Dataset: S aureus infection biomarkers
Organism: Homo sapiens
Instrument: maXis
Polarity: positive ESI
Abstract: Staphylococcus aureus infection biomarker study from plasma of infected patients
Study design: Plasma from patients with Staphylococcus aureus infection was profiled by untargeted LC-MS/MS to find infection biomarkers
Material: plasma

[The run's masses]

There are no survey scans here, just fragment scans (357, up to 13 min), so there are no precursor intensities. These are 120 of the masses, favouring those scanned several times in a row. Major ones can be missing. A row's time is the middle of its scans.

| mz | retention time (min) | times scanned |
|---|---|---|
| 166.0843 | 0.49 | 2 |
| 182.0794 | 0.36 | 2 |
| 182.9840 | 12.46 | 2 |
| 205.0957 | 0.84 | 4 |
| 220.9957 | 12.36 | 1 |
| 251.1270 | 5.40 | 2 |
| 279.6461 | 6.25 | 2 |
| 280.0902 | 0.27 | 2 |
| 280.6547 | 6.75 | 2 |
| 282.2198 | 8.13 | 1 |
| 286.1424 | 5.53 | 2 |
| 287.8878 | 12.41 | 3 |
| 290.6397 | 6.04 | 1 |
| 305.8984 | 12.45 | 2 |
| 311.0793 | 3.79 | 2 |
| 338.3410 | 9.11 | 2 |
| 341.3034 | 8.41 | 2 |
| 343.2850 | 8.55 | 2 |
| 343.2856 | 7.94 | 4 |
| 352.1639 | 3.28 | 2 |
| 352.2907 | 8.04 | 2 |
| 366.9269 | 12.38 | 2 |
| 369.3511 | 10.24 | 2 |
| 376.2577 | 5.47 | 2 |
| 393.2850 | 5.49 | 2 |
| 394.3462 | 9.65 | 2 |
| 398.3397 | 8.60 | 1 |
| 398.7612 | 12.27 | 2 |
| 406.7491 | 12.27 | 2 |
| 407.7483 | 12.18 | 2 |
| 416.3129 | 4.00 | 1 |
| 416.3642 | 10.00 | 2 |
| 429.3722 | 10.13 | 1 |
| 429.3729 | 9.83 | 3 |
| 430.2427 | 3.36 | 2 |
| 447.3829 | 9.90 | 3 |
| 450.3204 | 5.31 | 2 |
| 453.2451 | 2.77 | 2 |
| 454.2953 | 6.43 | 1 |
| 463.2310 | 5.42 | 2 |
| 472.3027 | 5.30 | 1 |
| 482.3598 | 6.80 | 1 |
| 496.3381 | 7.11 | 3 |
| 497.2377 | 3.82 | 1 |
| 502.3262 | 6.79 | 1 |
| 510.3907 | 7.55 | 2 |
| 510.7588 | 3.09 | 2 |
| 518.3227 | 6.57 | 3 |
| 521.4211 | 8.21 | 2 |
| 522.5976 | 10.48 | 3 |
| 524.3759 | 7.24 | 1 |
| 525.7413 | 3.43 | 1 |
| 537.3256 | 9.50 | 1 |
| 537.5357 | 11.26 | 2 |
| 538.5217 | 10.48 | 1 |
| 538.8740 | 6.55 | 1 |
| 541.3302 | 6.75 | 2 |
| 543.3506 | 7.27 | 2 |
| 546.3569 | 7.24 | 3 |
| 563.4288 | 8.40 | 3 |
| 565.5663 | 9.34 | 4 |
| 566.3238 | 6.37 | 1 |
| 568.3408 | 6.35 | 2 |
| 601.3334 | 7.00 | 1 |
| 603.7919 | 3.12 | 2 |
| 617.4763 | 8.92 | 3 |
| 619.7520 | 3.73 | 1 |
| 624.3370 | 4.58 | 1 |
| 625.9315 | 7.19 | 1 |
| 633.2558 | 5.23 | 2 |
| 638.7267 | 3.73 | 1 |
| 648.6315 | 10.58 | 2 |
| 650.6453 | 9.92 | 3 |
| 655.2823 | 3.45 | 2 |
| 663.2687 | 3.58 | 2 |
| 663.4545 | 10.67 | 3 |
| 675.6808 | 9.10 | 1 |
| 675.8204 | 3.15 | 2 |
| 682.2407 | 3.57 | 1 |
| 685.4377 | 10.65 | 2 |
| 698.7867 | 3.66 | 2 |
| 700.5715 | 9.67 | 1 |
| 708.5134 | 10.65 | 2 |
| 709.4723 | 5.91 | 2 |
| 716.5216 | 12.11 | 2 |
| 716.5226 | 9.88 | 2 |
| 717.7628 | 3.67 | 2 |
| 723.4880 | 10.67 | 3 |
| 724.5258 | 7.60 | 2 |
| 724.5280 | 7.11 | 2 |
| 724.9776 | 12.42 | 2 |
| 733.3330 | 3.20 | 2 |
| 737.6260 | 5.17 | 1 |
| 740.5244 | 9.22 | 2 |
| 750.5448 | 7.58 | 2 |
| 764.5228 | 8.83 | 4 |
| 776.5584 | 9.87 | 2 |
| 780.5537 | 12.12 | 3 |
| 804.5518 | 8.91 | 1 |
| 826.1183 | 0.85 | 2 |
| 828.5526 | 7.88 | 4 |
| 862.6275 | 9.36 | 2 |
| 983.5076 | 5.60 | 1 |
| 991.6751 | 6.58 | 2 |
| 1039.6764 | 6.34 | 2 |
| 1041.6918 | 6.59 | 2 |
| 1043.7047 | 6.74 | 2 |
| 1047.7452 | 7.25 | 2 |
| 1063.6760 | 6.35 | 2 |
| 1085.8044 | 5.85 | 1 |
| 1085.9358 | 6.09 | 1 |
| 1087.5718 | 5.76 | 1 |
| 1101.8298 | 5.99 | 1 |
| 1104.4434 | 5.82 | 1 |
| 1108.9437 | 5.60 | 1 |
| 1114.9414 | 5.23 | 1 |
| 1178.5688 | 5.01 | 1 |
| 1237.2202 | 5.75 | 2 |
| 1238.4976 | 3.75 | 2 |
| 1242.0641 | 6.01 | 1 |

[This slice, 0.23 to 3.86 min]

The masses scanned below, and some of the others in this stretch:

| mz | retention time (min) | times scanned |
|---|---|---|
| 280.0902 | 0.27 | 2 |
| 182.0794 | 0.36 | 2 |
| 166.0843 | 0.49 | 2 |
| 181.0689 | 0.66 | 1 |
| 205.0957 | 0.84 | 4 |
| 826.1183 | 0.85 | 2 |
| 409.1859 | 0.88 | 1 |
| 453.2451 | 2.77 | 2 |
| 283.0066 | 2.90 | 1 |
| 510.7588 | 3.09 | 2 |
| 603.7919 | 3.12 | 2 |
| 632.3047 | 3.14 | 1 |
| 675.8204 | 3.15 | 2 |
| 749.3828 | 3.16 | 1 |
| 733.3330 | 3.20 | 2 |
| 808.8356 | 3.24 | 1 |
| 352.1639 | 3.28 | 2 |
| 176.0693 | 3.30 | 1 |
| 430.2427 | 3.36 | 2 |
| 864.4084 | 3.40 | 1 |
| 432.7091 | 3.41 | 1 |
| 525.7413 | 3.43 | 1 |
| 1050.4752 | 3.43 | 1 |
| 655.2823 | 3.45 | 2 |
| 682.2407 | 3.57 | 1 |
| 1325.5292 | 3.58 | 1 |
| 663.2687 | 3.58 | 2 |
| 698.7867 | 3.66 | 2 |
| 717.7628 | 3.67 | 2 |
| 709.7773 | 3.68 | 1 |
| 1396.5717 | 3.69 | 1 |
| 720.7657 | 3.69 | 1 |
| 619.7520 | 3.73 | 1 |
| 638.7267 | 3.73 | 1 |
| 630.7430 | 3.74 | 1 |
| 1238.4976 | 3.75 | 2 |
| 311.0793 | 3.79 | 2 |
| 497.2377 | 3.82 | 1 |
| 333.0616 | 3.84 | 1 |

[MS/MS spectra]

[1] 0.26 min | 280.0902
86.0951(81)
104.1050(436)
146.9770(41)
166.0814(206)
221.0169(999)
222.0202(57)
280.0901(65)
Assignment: Likely Glycero-3-phosphocholine, C[N+](C)(C)CCOP(=O)([O-])OCC(O)CO (C8H20NO6P, [M+Na]+). Likely class: Glycerophospholipids.
Assigned peaks:
  280.0901 = C8H20NNaO6P+ precursor
  221.0169 = C5H11NaO6P+
  104.1050 = C5H14NO+ choline
  86.0951 = C5H12N+
Chance of each structure for C8H20NO6P [M+Na]+:
  0.85 Glycero-3-phosphocholine, C[N+](C)(C)CCOP(=O)([O-])OCC(O)CO
  0.07 beta-glycerylphosphocholine, C[N+](C)(C)CCOP(=O)([O-])OC(CO)CO
  0.08 not listed

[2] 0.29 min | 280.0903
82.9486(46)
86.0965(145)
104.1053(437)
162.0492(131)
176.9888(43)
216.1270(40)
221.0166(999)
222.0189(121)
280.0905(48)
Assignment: Likely Glycero-3-phosphocholine, C[N+](C)(C)CCOP(=O)([O-])OCC(O)CO (C8H20NO6P, [M+Na]+). Likely class: Glycerophospholipids.
Assigned peaks:
  280.0905 = C8H20NNaO6P+ precursor
  221.0166 = C5H11NaO6P+
  104.1053 = C5H14NO+ choline
  86.0965 = C5H12N+
Chance of each structure for C8H20NO6P [M+Na]+:
  0.84 Glycero-3-phosphocholine, C[N+](C)(C)CCOP(=O)([O-])OCC(O)CO
  0.03 beta-glycerylphosphocholine, C[N+](C)(C)CCOP(=O)([O-])OC(CO)CO
  0.13 not listed

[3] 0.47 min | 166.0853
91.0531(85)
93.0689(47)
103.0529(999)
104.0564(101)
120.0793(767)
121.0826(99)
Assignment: [M+H]+ of C9H11NO2; best candidate, uncertain: Phenylalanine, NC(Cc1ccccc1)C(=O)O.
Assigned peaks:
  120.0793 = C8H10N+
  103.0529 = C8H7+
  93.0689 = C7H9+
  91.0531 = C7H7+
Chance of each structure for C9H11NO2 [M+H]+:
  0.68 Phenylalanine, NC(Cc1ccccc1)C(=O)O
  0.32 not listed

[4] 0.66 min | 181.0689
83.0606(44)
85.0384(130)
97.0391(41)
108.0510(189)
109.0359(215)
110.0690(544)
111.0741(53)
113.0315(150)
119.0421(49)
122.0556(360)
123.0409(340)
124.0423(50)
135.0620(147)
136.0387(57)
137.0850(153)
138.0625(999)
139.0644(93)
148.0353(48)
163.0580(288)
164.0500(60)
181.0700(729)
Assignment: Mass differences fit H2O to 163.0580, HNCO to 138.0625, CH2O2 to 135.0620. By mass alone: 85.0384 C3H5N2O+.

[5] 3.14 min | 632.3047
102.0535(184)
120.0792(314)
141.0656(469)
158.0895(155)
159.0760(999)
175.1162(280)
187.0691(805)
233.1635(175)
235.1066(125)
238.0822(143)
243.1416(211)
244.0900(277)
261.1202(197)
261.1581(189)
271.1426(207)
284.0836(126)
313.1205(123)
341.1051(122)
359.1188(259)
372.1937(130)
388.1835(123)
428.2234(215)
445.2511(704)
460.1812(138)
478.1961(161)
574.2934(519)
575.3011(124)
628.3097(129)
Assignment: By mass alone: 102.0535 C4H8NO2+.

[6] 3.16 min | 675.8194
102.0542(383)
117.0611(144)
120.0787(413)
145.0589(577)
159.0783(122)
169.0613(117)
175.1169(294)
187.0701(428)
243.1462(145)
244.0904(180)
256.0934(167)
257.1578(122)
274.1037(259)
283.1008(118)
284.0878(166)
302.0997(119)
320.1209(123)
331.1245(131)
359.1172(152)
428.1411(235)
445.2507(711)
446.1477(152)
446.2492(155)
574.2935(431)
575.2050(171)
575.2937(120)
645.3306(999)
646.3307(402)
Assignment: By mass alone: 102.0542 C4H8NO2+.

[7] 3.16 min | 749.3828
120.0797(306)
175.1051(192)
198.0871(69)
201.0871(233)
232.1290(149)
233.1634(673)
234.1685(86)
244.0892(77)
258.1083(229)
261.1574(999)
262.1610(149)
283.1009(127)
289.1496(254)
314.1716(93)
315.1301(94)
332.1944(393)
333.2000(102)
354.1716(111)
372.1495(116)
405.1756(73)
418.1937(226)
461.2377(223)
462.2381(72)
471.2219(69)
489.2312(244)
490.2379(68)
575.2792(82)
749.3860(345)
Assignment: Likely formula C34H52N8O11 ([M+H]+, ion C34H53N8O11+).
Assigned peaks:
  749.3860 = C34H53N8O11+ precursor
  233.1634 = C14H21N2O+
  120.0797 = C8H10N+

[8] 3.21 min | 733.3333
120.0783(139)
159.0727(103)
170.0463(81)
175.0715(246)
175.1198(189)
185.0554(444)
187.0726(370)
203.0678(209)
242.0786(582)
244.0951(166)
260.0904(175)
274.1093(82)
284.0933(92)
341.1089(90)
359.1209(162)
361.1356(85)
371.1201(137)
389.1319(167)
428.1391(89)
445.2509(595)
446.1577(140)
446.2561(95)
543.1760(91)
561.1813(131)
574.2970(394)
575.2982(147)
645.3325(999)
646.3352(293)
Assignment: Not annotated.

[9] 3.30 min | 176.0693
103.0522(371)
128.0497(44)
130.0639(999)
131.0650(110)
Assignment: Likely Indole-3-acetic acid, O=C(O)Cc1c[nH]c2ccccc12 (C10H9NO2, [M+H]+). Likely class: Indoles and derivatives.
Assigned peaks:
  130.0639 = C9H8N+ indolylmethyl (quinolinium)
  128.0497 = C9H6N+
  103.0522 = C8H7+
Chance of each structure for C10H9NO2 [M+H]+:
  0.71 Indole-3-acetic acid, O=C(O)Cc1c[nH]c2ccccc12
  0.29 not listed

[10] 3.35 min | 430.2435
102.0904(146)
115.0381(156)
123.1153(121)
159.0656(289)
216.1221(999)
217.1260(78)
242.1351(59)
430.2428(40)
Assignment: Likely COC(=O)CCC(=O)OCCN1C(C)(C)CC(OC(=O)CCC(=O)OC)CC1(C)C (C21H35NO8, [M+H]+). Likely class: Carboxylic acids and derivatives.
Assigned peaks:
  430.2428 = C21H36NO8+ precursor
  242.1351 = C12H20NO4+
  216.1221 = C10H18NO4+
  159.0656 = C7H11O4+
  123.1153 = C9H15+
  115.0381 = C5H7O3+
  102.0904 = C5H12NO+
Chance of each structure for C21H35NO8 [M+H]+:
  0.77 COC(=O)CCC(=O)OCCN1C(C)(C)CC(OC(=O)CCC(=O)OC)CC1(C)C
  0.23 not listed

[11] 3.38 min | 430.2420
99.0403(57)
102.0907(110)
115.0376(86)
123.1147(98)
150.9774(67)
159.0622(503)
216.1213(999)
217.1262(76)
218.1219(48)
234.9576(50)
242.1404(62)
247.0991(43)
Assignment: Likely COC(=O)CCC(=O)OCCN1C(C)(C)CC(OC(=O)CCC(=O)OC)CC1(C)C (C21H35NO8, [M+H]+). Likely class: Carboxylic acids and derivatives.
Assigned peaks:
  216.1213 = C10H18NO4+
  159.0622 = C7H11O4+
  123.1147 = C9H15+
  115.0376 = C5H7O3+
  102.0907 = C5H12NO+
Chance of each structure for C21H35NO8 [M+H]+:
  0.77 COC(=O)CCC(=O)OCCN1C(C)(C)CC(OC(=O)CCC(=O)OC)CC1(C)C
  0.23 not listed

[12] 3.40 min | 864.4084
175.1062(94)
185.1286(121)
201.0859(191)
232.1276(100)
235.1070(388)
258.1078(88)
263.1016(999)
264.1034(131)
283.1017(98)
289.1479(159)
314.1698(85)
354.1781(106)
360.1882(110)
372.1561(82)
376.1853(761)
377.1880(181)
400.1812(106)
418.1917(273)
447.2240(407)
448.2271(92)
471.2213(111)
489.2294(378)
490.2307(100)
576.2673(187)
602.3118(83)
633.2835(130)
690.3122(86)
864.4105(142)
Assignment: Tentative composition C38H58N9O14+.
Assigned peaks:
  864.4105 = C38H58N9O14+ precursor
  235.1070 = C12H15N2O3+
  185.1286 = C9H17N2O2+
  175.1062 = C7H15N2O3+
Chance of each structure for C38H57N9O14 [M+H]+:
  0.15 CC(C)CC(NC(=O)C(Cc1ccccc1)NC(=O)C(N)CC(=O)O)C(=O)NC(C)C(=O)NC(CCC(=O)O)C(=O)NCC(=O)NCC(=O)NCC(=O)NC(C(=O)O)C(C)C (in silico)
  0.85 not listed

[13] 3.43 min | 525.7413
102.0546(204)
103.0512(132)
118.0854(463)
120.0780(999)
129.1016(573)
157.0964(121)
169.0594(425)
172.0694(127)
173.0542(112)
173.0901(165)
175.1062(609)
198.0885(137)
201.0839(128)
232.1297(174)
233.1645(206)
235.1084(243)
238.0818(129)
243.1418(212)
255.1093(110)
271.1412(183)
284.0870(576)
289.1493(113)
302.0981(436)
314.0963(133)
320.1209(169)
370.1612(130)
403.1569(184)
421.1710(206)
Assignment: By mass alone: 118.0854 C5H12NO2+, 102.0546 C4H8NO2+.

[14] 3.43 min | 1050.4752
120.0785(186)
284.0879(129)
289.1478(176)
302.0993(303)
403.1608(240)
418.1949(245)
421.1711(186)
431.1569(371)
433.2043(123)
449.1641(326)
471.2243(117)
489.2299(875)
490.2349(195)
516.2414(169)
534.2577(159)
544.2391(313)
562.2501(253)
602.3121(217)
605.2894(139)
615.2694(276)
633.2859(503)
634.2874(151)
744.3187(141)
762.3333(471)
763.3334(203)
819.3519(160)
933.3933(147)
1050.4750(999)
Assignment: Tentative composition C45H68N11O18+.
Assigned peaks:
  1050.4750 = C45H68N11O18+ precursor
  120.0785 = C8H10N+

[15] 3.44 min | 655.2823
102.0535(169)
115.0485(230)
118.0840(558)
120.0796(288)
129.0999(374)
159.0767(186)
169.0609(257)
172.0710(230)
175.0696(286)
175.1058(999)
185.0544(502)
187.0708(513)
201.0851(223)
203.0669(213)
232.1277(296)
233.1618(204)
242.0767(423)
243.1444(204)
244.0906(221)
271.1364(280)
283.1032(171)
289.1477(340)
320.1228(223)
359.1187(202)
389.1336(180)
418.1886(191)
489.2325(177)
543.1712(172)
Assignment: By mass alone: 118.0840 C5H12NO2+, 102.0535 C4H8NO2+.

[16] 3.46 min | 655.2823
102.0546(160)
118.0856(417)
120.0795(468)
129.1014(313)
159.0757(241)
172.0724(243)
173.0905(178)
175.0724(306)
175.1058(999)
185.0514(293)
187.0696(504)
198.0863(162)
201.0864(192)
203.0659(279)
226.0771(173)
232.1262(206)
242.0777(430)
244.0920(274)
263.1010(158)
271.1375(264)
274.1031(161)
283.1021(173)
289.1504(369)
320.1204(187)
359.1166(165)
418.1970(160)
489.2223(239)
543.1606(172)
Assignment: By mass alone: 118.0856 C5H12NO2+, 102.0546 C4H8NO2+.

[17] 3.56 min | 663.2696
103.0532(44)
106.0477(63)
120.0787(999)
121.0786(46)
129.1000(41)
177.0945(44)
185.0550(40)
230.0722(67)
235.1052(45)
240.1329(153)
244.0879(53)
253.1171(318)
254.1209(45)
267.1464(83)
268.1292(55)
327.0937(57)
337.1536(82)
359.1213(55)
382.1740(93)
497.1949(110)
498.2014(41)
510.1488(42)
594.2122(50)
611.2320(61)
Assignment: By mass alone: 106.0477 C3H8NO3+.

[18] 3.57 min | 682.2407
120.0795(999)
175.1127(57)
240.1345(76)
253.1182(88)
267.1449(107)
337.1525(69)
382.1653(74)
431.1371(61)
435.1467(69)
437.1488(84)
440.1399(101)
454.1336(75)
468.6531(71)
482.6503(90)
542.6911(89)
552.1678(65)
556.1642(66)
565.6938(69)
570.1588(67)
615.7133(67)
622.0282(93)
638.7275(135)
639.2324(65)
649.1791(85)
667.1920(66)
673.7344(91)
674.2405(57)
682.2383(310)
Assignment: Candidate ion formulas, none certain: C42H36NO8+ 0.10.

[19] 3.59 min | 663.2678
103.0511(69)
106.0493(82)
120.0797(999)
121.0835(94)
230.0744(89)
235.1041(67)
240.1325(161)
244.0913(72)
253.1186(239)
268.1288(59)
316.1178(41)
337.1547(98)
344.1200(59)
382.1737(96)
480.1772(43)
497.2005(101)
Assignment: Unknown.

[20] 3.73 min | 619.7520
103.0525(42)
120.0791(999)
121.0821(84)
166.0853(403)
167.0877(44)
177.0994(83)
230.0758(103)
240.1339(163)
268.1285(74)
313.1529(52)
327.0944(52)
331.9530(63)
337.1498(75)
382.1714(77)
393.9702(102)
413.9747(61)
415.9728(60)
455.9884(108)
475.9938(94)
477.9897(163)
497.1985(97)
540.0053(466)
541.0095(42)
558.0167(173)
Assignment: Likely inorganic or metal-containing ion. A better scan would help confirm this.

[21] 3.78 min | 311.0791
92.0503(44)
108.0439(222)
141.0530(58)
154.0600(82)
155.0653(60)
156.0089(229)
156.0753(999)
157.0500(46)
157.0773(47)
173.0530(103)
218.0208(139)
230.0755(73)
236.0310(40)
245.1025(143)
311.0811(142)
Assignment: Likely Sulfadimethoxine, COc1cc(NS(=O)(=O)c2ccc(N)cc2)nc(OC)n1 (C12H14N4O4S, [M+H]+). Likely class: Benzene and substituted derivatives.
Assigned peaks:
  311.0811 = C12H15N4O4S+ precursor
  245.1025 = C12H13N4O2+
  218.0208 = C6H8N3O4S+
  173.0530 = C6H9N2O4+
  156.0753 = C6H10N3O2+
  154.0600 = C6H8N3O2+
  141.0530 = C7H9O3+
  108.0439 = C6H6NO+
Chance of each structure for C12H14N4O4S [M+H]+:
  0.78 Sulfadimethoxine, COc1cc(NS(=O)(=O)c2ccc(N)cc2)nc(OC)n1
  0.09 sulphamoprine, COc1cc(OC)nc(NS(=O)(=O)c2ccc(N)cc2)n1
  0.05 Sulfadoxine, COc1ncnc(NS(=O)(=O)c2ccc(N)cc2)c1OC
  0.08 not listed

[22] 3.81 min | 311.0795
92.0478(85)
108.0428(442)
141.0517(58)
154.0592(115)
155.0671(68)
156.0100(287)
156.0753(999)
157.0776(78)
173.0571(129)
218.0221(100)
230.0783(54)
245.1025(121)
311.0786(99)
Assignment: Likely Sulfadimethoxine, COc1cc(NS(=O)(=O)c2ccc(N)cc2)nc(OC)n1 (C12H14N4O4S, [M+H]+). Likely class: Benzene and substituted derivatives.
Assigned peaks:
  311.0786 = C12H15N4O4S+ precursor
  245.1025 = C12H13N4O2+
  218.0221 = C6H8N3O4S+
  156.0753 = C6H10N3O2+
  156.0100 = C6H6NO2S+
  154.0592 = C6H8N3O2+
  108.0428 = C6H6NO+
  92.0478 = C6H6N+
Chance of each structure for C12H14N4O4S [M+H]+:
  0.78 Sulfadimethoxine, COc1cc(NS(=O)(=O)c2ccc(N)cc2)nc(OC)n1
  0.09 sulphamoprine, COc1cc(OC)nc(NS(=O)(=O)c2ccc(N)cc2)n1
  0.05 Sulfadoxine, COc1ncnc(NS(=O)(=O)c2ccc(N)cc2)c1OC
  0.08 not listed

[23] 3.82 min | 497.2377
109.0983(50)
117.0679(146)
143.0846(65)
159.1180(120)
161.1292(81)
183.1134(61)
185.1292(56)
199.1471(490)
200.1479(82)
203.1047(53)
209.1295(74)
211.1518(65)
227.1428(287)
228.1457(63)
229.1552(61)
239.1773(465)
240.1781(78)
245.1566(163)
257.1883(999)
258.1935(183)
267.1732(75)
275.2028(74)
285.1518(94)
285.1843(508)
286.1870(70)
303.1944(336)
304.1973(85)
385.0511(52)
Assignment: Likely formula C25H36O10 ([M+H]+, ion C25H37O10+).
Assigned peaks:
  303.1944 = C19H27O3+
  285.1843 = C19H25O2+
  285.1518 = C11H25O8+
  267.1732 = C19H23O+
  257.1883 = C18H25O+
  239.1773 = C18H23+
  229.1552 = C16H21O+
  227.1428 = C16H19O+
  209.1295 = C16H17+
  203.1047 = C13H15O2+
  199.1471 = C15H19+
  185.1292 = C14H17+
  183.1134 = C14H15+
  143.0846 = C11H11+
  117.0679 = C9H9+

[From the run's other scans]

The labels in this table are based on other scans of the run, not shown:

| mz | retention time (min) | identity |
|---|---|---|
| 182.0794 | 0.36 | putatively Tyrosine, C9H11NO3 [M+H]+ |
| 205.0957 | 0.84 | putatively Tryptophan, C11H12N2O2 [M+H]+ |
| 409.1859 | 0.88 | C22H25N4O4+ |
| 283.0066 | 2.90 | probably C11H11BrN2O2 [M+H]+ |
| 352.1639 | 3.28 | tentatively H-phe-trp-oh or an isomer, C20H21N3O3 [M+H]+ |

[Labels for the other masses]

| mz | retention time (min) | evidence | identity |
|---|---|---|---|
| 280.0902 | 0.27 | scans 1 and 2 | likely Glycero-3-phosphocholine, C8H20NO6P [M+Na]+ |
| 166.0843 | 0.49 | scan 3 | tentatively Phenylalanine, C9H11NO2 [M+H]+ |
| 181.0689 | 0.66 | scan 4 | unlabelled |
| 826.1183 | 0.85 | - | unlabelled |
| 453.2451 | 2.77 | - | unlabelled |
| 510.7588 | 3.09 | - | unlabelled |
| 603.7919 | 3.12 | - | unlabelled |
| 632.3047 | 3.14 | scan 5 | unlabelled |
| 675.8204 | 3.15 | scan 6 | unlabelled |
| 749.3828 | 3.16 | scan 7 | probably C34H52N8O11 [M+H]+ |
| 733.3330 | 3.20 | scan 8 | unlabelled |
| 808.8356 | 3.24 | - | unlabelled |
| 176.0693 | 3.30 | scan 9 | likely Indole-3-acetic acid, C10H9NO2 [M+H]+ |
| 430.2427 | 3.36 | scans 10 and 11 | likely COC(=O)CCC(=O)OCCN1C(C)(C)CC(OC(=O)CCC(=O)OC)CC1(C)C, C21H35NO8 [M+H]+, usually a lab contaminant |
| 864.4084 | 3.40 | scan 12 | tentatively C38H58N9O14+ |
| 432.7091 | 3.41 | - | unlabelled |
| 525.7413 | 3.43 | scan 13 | unlabelled |
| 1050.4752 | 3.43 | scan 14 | tentatively C45H68N11O18+ |
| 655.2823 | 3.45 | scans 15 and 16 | unlabelled |
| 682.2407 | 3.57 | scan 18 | unlabelled |
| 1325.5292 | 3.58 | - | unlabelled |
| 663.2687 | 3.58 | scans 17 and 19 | unlabelled |
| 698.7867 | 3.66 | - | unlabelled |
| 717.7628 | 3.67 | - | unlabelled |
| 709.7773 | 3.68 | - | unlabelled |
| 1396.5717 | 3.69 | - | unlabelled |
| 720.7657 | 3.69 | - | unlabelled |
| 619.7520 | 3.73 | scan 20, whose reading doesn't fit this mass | unlabelled |
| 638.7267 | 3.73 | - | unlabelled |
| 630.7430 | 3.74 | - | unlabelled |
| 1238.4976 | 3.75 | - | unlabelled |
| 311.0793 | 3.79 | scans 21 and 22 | likely Sulfadimethoxine, C12H14N4O4S [M+H]+, often an added standard |
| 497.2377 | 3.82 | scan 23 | probably C25H36O10 [M+H]+ |
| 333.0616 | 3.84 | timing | probably [M+Na]+ of the molecule that gives 311.0793 (likely Sulfadimethoxine), often an added standard |

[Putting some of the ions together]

- At 3.79 min, 2 masses probably come from one molecule, likely Sulfadimethoxine (C12H14N4O4S), often an added standard: 311.0793 [M+H]+ and 333.0616 [M+Na]+.